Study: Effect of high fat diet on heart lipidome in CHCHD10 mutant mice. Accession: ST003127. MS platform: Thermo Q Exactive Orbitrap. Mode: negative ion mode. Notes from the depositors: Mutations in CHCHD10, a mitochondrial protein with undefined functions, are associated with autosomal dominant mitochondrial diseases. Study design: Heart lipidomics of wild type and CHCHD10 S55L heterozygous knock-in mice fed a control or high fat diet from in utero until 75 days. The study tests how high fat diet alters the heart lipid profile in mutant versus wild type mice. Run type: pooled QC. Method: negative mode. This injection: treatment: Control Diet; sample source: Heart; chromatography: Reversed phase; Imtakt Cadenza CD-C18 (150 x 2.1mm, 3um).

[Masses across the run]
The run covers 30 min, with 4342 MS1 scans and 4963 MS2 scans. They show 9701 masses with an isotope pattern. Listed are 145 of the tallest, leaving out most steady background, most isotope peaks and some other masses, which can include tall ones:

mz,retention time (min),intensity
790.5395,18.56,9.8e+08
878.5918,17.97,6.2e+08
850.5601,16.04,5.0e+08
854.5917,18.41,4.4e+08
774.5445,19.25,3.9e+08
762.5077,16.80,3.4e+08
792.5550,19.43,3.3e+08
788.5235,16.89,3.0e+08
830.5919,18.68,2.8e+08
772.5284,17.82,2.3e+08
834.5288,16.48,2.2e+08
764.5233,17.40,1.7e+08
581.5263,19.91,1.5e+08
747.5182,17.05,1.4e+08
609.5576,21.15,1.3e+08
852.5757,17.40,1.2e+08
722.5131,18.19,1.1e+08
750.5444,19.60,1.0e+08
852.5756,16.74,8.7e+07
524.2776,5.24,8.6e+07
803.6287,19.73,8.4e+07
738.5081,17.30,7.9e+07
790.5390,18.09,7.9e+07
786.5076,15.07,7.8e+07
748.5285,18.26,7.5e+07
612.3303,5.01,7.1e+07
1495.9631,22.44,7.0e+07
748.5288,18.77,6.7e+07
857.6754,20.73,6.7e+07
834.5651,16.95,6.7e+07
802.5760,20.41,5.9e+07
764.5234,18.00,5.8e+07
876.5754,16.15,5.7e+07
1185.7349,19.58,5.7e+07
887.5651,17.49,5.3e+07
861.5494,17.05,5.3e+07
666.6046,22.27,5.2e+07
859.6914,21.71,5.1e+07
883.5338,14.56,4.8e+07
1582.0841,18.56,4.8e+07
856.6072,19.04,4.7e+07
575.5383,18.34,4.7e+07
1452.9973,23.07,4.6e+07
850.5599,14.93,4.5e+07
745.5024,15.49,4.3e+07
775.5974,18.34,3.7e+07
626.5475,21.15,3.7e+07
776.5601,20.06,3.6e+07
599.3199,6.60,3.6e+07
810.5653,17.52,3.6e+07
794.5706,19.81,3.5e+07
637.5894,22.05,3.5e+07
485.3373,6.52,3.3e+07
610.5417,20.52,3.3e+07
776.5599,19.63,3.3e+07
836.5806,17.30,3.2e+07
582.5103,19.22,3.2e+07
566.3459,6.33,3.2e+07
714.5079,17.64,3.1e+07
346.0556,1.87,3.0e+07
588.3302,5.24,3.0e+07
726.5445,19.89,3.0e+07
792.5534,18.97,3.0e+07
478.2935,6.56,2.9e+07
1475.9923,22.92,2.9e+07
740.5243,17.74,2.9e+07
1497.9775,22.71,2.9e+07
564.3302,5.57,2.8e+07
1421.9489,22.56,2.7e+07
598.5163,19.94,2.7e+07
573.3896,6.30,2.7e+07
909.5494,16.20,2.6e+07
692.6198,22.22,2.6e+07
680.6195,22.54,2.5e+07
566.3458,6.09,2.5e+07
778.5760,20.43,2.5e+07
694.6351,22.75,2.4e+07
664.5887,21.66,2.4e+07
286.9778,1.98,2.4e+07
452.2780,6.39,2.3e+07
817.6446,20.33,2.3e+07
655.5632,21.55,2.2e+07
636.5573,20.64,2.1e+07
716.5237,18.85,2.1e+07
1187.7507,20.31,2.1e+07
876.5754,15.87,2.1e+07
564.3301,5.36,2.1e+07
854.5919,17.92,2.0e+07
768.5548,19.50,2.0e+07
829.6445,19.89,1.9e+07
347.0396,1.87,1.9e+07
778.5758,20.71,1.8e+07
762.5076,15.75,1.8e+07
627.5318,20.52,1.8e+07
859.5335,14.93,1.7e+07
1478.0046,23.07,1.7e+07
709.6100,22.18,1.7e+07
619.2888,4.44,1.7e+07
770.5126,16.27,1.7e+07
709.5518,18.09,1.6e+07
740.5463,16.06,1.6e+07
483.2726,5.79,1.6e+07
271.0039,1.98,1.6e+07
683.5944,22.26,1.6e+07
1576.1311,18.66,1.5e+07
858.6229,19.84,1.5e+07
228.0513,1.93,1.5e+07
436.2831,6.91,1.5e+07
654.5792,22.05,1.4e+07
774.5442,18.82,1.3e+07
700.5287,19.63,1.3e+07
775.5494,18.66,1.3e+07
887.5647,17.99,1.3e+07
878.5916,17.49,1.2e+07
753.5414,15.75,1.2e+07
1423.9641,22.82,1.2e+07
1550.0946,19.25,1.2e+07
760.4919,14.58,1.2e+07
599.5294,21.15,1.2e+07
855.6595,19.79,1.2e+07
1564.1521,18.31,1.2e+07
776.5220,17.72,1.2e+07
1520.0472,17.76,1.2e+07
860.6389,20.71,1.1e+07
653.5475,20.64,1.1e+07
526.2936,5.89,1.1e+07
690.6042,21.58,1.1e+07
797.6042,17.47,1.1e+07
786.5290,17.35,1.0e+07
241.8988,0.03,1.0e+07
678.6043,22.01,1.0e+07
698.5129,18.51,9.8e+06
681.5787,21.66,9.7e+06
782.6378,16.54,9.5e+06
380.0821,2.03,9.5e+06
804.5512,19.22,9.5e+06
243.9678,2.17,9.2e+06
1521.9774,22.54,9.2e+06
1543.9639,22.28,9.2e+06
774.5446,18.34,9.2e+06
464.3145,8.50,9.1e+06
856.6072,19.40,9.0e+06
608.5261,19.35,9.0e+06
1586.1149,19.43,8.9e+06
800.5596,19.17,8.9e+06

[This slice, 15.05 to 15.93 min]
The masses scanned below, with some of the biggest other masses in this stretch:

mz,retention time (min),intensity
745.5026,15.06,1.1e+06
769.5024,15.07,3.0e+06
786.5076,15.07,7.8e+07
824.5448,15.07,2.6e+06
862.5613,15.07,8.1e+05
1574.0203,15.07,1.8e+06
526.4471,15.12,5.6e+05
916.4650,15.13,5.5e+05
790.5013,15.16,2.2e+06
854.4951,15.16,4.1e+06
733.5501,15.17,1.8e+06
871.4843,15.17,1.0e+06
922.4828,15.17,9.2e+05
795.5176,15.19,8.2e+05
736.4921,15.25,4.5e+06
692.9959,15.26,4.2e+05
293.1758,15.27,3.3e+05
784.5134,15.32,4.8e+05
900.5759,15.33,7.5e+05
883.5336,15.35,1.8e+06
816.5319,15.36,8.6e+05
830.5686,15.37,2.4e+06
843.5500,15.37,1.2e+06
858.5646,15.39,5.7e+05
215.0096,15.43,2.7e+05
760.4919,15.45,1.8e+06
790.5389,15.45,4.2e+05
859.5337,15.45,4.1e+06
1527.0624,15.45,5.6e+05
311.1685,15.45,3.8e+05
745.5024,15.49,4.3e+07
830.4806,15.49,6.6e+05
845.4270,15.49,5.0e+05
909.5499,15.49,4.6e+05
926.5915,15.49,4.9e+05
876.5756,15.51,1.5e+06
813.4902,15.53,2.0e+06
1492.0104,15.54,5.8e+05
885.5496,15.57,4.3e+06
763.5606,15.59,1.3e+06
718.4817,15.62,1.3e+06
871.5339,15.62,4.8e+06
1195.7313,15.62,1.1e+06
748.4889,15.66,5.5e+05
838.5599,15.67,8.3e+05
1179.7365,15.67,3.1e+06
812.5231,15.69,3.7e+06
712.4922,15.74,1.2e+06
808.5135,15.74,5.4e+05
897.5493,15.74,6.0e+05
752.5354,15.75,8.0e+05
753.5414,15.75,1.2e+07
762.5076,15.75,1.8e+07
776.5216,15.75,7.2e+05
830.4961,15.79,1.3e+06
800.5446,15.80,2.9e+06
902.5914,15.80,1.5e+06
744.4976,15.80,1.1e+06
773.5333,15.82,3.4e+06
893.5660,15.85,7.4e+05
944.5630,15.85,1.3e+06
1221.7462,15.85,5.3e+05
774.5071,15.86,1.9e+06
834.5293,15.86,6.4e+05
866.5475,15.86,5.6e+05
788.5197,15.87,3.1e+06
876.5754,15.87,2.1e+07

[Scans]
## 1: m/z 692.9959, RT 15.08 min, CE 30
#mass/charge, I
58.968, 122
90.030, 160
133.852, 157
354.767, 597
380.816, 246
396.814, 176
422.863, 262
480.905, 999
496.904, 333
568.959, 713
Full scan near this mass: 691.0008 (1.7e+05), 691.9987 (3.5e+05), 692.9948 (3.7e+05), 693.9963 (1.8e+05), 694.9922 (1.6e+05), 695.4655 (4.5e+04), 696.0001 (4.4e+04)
Likely inorganic or metal-containing ion. (p = 0.80)

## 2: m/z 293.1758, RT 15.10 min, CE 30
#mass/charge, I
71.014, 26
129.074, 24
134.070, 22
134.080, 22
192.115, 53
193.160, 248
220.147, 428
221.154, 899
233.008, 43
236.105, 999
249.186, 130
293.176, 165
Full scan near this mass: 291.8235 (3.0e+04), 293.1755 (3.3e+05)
Likely CC(C)(C)C1=CC(O)(CCC(=O)O)C=C(C(C)(C)C)C1=O or a close isomer (C17H26O4, [M-H]-). (p = 0.82). Likely class: Prenol lipids.
Ranked candidates for C17H26O4 [M-H]-: CC(C)(C)C1=CC(O)(CCC(=O)O)C=C(C(C)(C)C)C1=O (44%) | not listed (56%)
Fragment ions: 193.160 C13H21O- | 220.147 C14H20O2-• | 221.154 C14H21O2- (C3H4O2 lost) | 236.105 C13H16O4-• | 249.186 C16H25O2- (CO2 lost) | 293.176 C17H25O4- (precursor)

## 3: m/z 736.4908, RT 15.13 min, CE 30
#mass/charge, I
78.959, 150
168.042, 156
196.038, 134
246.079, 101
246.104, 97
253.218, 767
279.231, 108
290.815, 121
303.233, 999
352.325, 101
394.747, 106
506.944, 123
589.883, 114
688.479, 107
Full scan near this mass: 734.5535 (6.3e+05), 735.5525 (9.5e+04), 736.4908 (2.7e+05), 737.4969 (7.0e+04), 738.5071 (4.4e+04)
The fragments point to phosphatidylethanolamine: PE 16:1_20:4, C41H72NO8P, [M-H]-.
Fragment ions: 78.959 O3P- | 168.042 C8H8O4-• | 196.038 C5H11NO5P- | 253.218 C16H29O2- | 303.233 C20H31O2-

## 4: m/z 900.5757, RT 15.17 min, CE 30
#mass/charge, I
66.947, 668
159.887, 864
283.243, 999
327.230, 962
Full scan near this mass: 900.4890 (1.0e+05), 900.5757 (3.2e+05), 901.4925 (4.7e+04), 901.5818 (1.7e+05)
Likely the lipid PC 42:9 (C50H82NO8P, [M+HCOO]-). (p = 0.81).
Fragment ions: 283.243 C21H31- | 327.230 C15H36O5P-

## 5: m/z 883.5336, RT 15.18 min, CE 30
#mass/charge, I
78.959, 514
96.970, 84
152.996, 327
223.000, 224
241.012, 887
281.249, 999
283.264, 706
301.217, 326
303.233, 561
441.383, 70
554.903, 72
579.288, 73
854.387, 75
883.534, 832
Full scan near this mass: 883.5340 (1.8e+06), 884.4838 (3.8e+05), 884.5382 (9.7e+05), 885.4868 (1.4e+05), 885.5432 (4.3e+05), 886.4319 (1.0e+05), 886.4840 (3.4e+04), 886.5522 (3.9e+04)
Lipid: PI 38:5 (C47H81O13P, [M-H]-).
Fragment ions: 78.959 O3P- | 96.970 H2O4P- | 152.996 C3H6O5P- | 223.000 C6H8O7P- | 241.012 C6H10O8P- | 281.249 C18H33O2- | 283.264 C18H35O2- | 301.217 C20H29O2- | 303.233 C20H31O2- | 883.534 C47H80O13P- (precursor)

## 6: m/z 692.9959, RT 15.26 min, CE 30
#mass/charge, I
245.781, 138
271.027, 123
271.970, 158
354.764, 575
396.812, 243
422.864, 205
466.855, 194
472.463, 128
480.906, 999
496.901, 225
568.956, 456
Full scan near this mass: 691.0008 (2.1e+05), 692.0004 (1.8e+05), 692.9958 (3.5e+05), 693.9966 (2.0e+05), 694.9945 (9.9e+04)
Likely inorganic or metal-containing ion. (p = 0.80)

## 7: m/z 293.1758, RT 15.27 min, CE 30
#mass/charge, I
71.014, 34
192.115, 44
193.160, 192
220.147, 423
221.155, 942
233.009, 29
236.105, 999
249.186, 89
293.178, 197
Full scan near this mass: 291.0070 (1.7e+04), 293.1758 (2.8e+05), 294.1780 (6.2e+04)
Likely CC(C)(C)C1=CC(O)(CCC(=O)O)C=C(C(C)(C)C)C1=O or a close isomer (C17H26O4, [M-H]-). (p = 0.82). Likely class: Prenol lipids.
Ranked candidates for C17H26O4 [M-H]-: CC(C)(C)C1=CC(O)(CCC(=O)O)C=C(C(C)(C)C)C1=O (44%) | not listed (56%)
Fragment ions: 193.160 C13H21O- | 220.147 C14H20O2-• | 221.155 C14H21O2- (C3H4O2 lost) | 236.105 C13H16O4-• | 249.186 C16H25O2- (CO2 lost) | 293.178 C17H25O4- (precursor)

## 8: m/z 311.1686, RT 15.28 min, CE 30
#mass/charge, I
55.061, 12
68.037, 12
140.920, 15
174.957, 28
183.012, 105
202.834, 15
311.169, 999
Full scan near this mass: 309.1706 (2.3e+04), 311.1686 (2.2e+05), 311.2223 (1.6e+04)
[M-H]- of C17H28O3S; a weak lead is C11-LAS, CCCCCCC(CCCC)c1ccc(S(=O)(=O)O)cc1 or something close to it. (p = 0.61).
Ranked candidates for C17H28O3S [M-H]-: C11-LAS, CCCCCCC(CCCC)c1ccc(S(=O)(=O)O)cc1 (23%) | 4-undecan-3-ylbenzenesulfonic acid, CCCCCCCCC(CC)c1ccc(S(=O)(=O)O)cc1 (13%) | 4-undecylbenzenesulfonic acid, CCCCCCCCCCCc1ccc(S(=O)(=O)O)cc1 (7%) | not listed (57%)
Fragment ions: 183.012 C8H7O3S- | 311.169 C17H27O3S- (precursor)

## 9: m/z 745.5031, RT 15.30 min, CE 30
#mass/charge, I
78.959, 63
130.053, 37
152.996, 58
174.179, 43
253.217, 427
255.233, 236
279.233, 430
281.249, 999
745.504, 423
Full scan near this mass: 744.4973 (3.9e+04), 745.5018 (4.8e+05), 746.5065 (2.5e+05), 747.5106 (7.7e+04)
[M-H]- of PG 34:2, C40H75O10P (rule-based lipid annotation).
Fragment ions: 78.959 O3P- | 152.996 C3H6O5P- | 253.217 C16H29O2- | 255.233 C16H31O2- | 279.233 C18H31O2- | 281.249 C18H33O2- | 745.504 C40H74O10P- (precursor)

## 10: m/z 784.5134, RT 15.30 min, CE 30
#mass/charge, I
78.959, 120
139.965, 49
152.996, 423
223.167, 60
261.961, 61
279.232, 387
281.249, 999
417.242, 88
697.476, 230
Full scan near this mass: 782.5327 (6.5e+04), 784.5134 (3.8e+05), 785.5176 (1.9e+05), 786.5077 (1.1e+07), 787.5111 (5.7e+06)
Likely formula C42H76NO10P ([M-H]-, ion C42H75NO10P-). (p = 0.97). Likely class: Glycerophospholipids.
Fragment ions: 78.959 O3P- | 152.996 C3H6O5P- | 279.232 C18H31O2- | 281.249 C18H33O2-

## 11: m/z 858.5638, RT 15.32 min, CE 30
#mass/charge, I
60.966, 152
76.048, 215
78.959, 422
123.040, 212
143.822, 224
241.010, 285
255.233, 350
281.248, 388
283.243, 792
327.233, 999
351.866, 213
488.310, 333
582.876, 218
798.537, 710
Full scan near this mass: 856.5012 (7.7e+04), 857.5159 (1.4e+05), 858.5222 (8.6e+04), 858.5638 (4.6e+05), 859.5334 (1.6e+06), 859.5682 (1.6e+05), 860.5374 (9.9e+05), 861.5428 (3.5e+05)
A weak lead: PC O-40:9, C48H80NO7P, [M+HCOO]-. (p = 0.66).
Fragment ions: 78.959 O3P- | 255.233 C16H31O2- | 281.248 C18H33O2- | 283.243 C21H31- | 327.233 C22H31O2-

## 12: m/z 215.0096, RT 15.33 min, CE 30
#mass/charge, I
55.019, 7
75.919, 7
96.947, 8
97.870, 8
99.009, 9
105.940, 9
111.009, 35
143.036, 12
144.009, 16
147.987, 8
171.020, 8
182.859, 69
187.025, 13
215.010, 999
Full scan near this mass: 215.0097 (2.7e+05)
Ion formula probably C10H3N2O4-. A better scan would help confirm this.

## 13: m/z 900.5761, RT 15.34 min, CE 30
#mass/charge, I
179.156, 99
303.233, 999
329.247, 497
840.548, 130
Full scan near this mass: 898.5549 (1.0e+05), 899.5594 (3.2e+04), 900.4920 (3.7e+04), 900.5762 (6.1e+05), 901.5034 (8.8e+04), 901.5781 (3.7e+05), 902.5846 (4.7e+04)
Likely formula C50H82NO8P ([M+HCOO]-, ion C51H83NO10P-). (p = 0.96). Likely class: Glycerophospholipids.
Fragment ions: 303.233 C20H31O2-

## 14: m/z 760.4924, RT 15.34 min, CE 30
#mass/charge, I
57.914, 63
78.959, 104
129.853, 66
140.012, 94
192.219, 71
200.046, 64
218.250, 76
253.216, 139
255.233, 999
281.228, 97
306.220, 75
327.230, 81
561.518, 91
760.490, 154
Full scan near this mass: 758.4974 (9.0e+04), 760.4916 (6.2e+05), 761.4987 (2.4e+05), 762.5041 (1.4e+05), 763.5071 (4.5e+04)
Ion formula probably C43H71NO8P-. (p = 0.51).
Fragment ions: 78.959 O3P- | 140.012 C2H7NO4P- | 253.216 C16H29O2- | 255.233 C16H31O2- | 281.228 C21H29- | 306.220 C15H33NO3P- | 327.230 C15H36O5P- | 760.490 C43H71NO8P- (precursor)

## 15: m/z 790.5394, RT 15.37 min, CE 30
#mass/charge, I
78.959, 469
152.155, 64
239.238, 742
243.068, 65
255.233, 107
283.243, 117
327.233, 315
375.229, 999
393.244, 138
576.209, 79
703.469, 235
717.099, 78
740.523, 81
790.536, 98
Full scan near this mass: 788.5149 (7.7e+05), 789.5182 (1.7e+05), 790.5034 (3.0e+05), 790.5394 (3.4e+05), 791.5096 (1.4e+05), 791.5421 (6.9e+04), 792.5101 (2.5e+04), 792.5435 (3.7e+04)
A weak lead: PE O-40:7;O, C45H78NO8P, [M-H]-. (p = 0.63).
Fragment ions: 78.959 O3P- | 239.238 C16H31O- | 255.233 C16H31O2- | 283.243 C21H31- | 327.233 C22H31O2- | 375.229 C19H36O5P- | 393.244 C26H33O3- | 703.469 C41H68O7P- (C4H9NO lost) | 740.523 C41H75NO8P- (C4H2 lost) | 790.536 C45H77NO8P- (precursor)

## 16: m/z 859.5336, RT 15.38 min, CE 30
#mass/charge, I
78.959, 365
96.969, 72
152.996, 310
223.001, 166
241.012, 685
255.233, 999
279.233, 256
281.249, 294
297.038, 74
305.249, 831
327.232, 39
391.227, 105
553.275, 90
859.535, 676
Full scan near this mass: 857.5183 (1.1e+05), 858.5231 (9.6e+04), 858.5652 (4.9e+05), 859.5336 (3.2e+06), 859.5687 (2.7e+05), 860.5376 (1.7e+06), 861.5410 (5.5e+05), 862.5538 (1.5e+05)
The fragments point to phosphatidylinositol: PI 16:0_20:3, C45H81O13P, [M-H]-.
Fragment ions: 78.959 O3P- | 96.969 H2O4P- | 152.996 C3H6O5P- | 223.001 C6H8O7P- | 241.012 C6H10O8P- | 255.233 C16H31O2- | 279.233 C18H31O2- | 281.249 C18H33O2- | 297.038 C9H14O9P- | 305.249 C20H33O2- | 391.227 C19H36O6P- | 859.535 C45H80O13P- (precursor)

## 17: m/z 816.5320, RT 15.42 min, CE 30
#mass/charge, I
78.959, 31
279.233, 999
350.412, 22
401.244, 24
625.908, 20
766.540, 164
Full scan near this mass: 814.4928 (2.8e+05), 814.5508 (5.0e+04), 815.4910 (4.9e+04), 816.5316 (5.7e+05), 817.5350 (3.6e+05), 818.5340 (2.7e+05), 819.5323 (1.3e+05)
A weak lead: PC 36:4, C44H80NO8P, [M+Cl]-. (p = 0.69).
Fragment ions: 279.233 C18H31O2-

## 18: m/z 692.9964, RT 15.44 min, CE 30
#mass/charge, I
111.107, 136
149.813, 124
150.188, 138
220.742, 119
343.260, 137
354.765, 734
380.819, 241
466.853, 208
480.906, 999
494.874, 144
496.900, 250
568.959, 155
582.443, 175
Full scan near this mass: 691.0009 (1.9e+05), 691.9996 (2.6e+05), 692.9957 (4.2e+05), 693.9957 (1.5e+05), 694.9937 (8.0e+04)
Likely inorganic or metal-containing ion. (p = 0.80)

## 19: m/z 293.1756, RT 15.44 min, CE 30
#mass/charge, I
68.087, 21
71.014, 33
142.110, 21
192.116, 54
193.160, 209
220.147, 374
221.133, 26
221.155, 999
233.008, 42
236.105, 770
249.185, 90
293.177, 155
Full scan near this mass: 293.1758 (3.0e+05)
Likely CC(C)(C)C1=CC(O)(CCC(=O)O)C=C(C(C)(C)C)C1=O or a close isomer (C17H26O4, [M-H]-). (p = 0.82). Likely class: Prenol lipids.
Ranked candidates for C17H26O4 [M-H]-: CC(C)(C)C1=CC(O)(CCC(=O)O)C=C(C(C)(C)C)C1=O (44%) | not listed (56%)
Fragment ions: 193.160 C13H21O- | 220.147 C14H20O2-• | 221.155 C14H21O2- (C3H4O2 lost) | 236.105 C13H16O4-• | 249.185 C16H25O2- (CO2 lost) | 293.177 C17H25O4- (precursor)

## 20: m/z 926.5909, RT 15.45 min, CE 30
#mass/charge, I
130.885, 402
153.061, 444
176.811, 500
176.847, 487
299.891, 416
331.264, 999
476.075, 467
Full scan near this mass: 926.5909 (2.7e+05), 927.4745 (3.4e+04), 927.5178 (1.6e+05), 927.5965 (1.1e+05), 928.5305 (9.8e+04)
A weak lead: PC 44:10, C52H84NO8P, [M+HCOO]-.

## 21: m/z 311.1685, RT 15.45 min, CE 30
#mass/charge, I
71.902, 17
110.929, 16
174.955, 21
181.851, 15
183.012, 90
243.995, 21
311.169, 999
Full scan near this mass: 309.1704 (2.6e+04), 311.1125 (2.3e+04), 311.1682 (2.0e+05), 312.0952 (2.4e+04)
Ion formula probably C17H27O3S-.

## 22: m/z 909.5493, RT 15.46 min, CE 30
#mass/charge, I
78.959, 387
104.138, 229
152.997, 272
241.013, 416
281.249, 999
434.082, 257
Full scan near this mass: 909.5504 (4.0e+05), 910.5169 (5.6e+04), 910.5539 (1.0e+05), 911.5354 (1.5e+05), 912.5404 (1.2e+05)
Likely formula C49H83O13P ([M-H]-, ion C49H82O13P-). (p = 0.95). Likely class: Glycerophospholipids.
Fragment ions: 78.959 O3P- | 152.997 C3H6O5P- | 281.249 C18H33O2-

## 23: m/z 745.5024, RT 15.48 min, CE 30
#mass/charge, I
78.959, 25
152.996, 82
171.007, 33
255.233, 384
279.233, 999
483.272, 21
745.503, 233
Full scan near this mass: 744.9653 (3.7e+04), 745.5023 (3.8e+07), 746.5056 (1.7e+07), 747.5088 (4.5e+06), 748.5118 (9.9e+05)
phosphatidylglycerol (or its isomer BMP); PG 16:0_18:2; C40H75O10P; [M-H]-. Double-bond positions are not determined.
Fragment ions: 152.996 C3H6O5P- | 255.233 C16H31O2- | 279.233 C18H31O2- | 745.503 C40H74O10P- (precursor)

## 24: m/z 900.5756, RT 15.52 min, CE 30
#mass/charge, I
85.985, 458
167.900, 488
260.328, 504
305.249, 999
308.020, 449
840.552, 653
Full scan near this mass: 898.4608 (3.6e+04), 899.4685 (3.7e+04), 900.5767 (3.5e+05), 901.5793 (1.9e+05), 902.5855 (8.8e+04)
Likely the lipid PC 42:9 (C50H82NO8P, [M+HCOO]-). (p = 0.80).
Fragment ions: 305.249 C20H33O2- | 840.552 C49H79NO8P- (C2H4O2 lost)

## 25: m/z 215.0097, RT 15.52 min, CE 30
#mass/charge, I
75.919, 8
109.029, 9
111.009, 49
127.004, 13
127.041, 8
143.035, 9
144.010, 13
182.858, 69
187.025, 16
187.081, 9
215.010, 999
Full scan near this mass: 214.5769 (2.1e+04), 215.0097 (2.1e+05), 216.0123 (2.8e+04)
Ion formula probably C10H3N2O4-.

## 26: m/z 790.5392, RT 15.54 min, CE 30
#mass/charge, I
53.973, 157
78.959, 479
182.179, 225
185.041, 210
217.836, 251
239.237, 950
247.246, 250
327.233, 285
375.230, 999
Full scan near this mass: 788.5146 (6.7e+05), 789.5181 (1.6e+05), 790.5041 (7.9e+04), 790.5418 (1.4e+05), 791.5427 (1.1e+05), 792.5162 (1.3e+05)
A weak lead: PE O-40:7;O, C45H78NO8P, [M-H]-. (p = 0.62).
Fragment ions: 78.959 O3P- | 239.237 C16H31O- | 327.233 C22H31O2- | 375.230 C19H36O5P-

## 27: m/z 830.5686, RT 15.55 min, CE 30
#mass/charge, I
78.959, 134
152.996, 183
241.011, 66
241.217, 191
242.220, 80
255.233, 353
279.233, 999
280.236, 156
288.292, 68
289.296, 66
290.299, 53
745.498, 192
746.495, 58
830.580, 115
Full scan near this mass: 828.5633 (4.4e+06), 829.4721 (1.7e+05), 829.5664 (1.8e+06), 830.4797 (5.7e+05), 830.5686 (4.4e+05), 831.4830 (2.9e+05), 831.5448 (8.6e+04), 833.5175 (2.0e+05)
Likely the lipid PC 40:7 (C48H82NO8P, [M-H]-). Another ion of the same compound would help confirm this. (p = 0.77) The spectrum may be mixed.
Fragment ions: 78.959 O3P- | 152.996 C3H6O5P- | 241.011 C6H10O8P- | 241.217 C15H29O2- | 255.233 C16H31O2- | 279.233 C18H31O2- | 745.498 C47H70O5P- | 830.580 C48H81NO8P- (precursor)

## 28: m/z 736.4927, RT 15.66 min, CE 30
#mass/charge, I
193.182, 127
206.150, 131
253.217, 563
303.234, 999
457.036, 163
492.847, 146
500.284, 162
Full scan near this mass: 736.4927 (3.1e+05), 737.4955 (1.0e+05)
Likely the lipid PE 36:5 (C41H72NO8P, [M-H]-). (p = 0.90).
Fragment ions: 253.217 C16H29O2-

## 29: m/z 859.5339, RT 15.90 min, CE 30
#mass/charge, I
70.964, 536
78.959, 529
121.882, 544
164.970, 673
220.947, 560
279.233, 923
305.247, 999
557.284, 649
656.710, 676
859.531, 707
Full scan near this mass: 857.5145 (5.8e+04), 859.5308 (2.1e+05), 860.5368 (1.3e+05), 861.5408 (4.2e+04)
Ion formula probably C45H80O13P-.

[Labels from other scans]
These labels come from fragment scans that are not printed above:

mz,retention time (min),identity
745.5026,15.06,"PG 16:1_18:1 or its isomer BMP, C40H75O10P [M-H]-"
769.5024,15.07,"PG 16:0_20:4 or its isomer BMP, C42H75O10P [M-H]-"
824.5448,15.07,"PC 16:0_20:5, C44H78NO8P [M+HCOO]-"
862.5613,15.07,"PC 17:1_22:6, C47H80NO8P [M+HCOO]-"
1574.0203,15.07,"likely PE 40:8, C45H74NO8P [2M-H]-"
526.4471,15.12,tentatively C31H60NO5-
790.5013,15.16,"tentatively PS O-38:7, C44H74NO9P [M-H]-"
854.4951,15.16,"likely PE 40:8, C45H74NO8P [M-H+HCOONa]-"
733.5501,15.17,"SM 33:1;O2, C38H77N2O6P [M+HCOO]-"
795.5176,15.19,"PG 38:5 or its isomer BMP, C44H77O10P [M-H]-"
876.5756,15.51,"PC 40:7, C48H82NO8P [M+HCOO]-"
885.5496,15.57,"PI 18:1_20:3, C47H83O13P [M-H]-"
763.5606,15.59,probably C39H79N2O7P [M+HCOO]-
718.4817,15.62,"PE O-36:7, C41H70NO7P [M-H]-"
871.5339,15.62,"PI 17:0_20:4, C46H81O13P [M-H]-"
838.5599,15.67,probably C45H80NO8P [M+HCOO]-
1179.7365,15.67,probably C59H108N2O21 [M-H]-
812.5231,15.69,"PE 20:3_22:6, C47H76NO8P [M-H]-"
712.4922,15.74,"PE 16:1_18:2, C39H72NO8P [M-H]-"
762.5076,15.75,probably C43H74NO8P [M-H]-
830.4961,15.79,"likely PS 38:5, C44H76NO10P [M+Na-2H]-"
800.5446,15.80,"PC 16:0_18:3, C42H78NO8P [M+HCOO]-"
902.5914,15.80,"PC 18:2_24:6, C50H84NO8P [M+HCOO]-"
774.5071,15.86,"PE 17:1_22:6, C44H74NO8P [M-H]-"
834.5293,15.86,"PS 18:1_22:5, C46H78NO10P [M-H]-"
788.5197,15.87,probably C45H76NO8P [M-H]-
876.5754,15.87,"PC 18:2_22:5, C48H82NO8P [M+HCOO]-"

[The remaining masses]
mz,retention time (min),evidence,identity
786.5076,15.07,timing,probably [M-H]- of the molecule that gives 1574.0203 (likely PE 40:8)
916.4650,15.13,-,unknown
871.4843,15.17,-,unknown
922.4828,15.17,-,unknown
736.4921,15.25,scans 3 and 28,"PE 16:1_20:4, C41H72NO8P [M-H]-"
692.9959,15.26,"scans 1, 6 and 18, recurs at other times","probably an inorganic or metal-containing ion (perhaps background, or a peak's tail)"
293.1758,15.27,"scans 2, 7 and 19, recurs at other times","likely CC(C)(C)C1=CC(O)(CCC(=O)O)C=C(C(C)(C)C)C1=O or an isomer, C17H26O4 [M-H]-, usually a lab contaminant (perhaps background, or a peak's tail)"
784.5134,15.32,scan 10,probably C42H76NO10P [M-H]-
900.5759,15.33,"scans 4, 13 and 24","likely PC 42:9, C50H82NO8P [M+HCOO]-"
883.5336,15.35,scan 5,"PI 38:5, C47H81O13P [M-H]-"
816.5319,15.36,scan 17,"tentatively PC 36:4, C44H80NO8P [M+Cl]-"
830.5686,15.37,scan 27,"likely PC 40:7, C48H82NO8P [M-H]- (the spectrum may be mixed)"
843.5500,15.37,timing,probably [M+NO3]- of the molecule that gives 816.5319 (tentatively PC 36:4)
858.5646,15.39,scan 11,"tentatively PC O-40:9, C48H80NO7P [M+HCOO]-"
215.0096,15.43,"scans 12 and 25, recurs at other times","tentatively C10H3N2O4- (perhaps background, or a peak's tail)"
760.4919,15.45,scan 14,tentatively C43H71NO8P-
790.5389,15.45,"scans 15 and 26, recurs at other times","tentatively PE O-40:7;O, C45H78NO8P [M-H]- (perhaps background, or a peak's tail)"
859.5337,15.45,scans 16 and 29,"PI 16:0_20:3, C45H81O13P [M-H]-"
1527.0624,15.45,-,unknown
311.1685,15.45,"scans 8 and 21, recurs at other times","tentatively C11-LAS or an isomer, C17H28O3S [M-H]-, usually a lab contaminant (perhaps background, or a peak's tail)"
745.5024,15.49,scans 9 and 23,"PG 34:2 or its isomer BMP, C40H75O10P [M-H]-"
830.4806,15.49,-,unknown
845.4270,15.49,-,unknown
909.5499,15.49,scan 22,probably C49H83O13P [M-H]-
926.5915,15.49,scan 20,"tentatively PC 44:10, C52H84NO8P [M+HCOO]-"
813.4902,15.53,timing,probably [M-H+HCOONa]- of the molecule that gives 745.5024 (PG 34:2 or its isomer BMP)
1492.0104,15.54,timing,probably [2M-H]- of the molecule that gives 745.5024 (PG 34:2 or its isomer BMP)
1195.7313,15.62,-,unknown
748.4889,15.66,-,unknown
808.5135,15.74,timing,probably [M-H]- of the molecule that gives 830.4961 (likely PS 38:5)
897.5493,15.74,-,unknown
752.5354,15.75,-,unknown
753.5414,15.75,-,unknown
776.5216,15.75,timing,probably [M+Na-2H]- of the molecule that gives 800.5446 (PC 16:0_18:3)
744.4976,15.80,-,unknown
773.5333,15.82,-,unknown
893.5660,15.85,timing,probably [M+NO3]- of the molecule that gives 876.5754 (PC 18:2_22:5)
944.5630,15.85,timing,probably [M+HCOO+HCOONa]- of the molecule that gives 876.5754 (PC 18:2_22:5)
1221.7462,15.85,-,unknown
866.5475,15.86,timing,probably [M+Cl]- of the molecule that gives 876.5754 (PC 18:2_22:5)

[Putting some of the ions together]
- At 15.07 min, 2 masses probably come from one molecule, likely PE 40:8 (C45H74NO8P): 1574.0203 [2M-H]- and 786.5076 [M-H]-.
- At 15.36 min, 2 masses probably come from one molecule, tentatively PC 36:4 (C44H80NO8P): 816.5319 [M+Cl]- and 843.5500 [M+NO3]-.
- At 15.49 min, 3 masses probably come from one molecule, PG 34:2 or its isomer BMP (C40H75O10P): 745.5024 [M-H]-, 813.4902 [M-H+HCOONa]- and 1492.0104 [2M-H]-.
- At 15.79 min, 2 masses probably come from one molecule, likely PS 38:5 (C44H76NO10P): 830.4961 [M+Na-2H]- and 808.5135 [M-H]-.
- At 15.80 min, 2 masses probably come from one molecule, PC 16:0_18:3 (C42H78NO8P): 800.5446 [M+HCOO]- and 776.5216 [M+Na-2H]-.
- At 15.87 min, 4 masses probably come from one molecule, PC 18:2_22:5 (C48H82NO8P): 876.5754 [M+HCOO]-, 866.5475 [M+Cl]-, 893.5660 [M+NO3]- and 944.5630 [M+HCOO+HCOONa]-.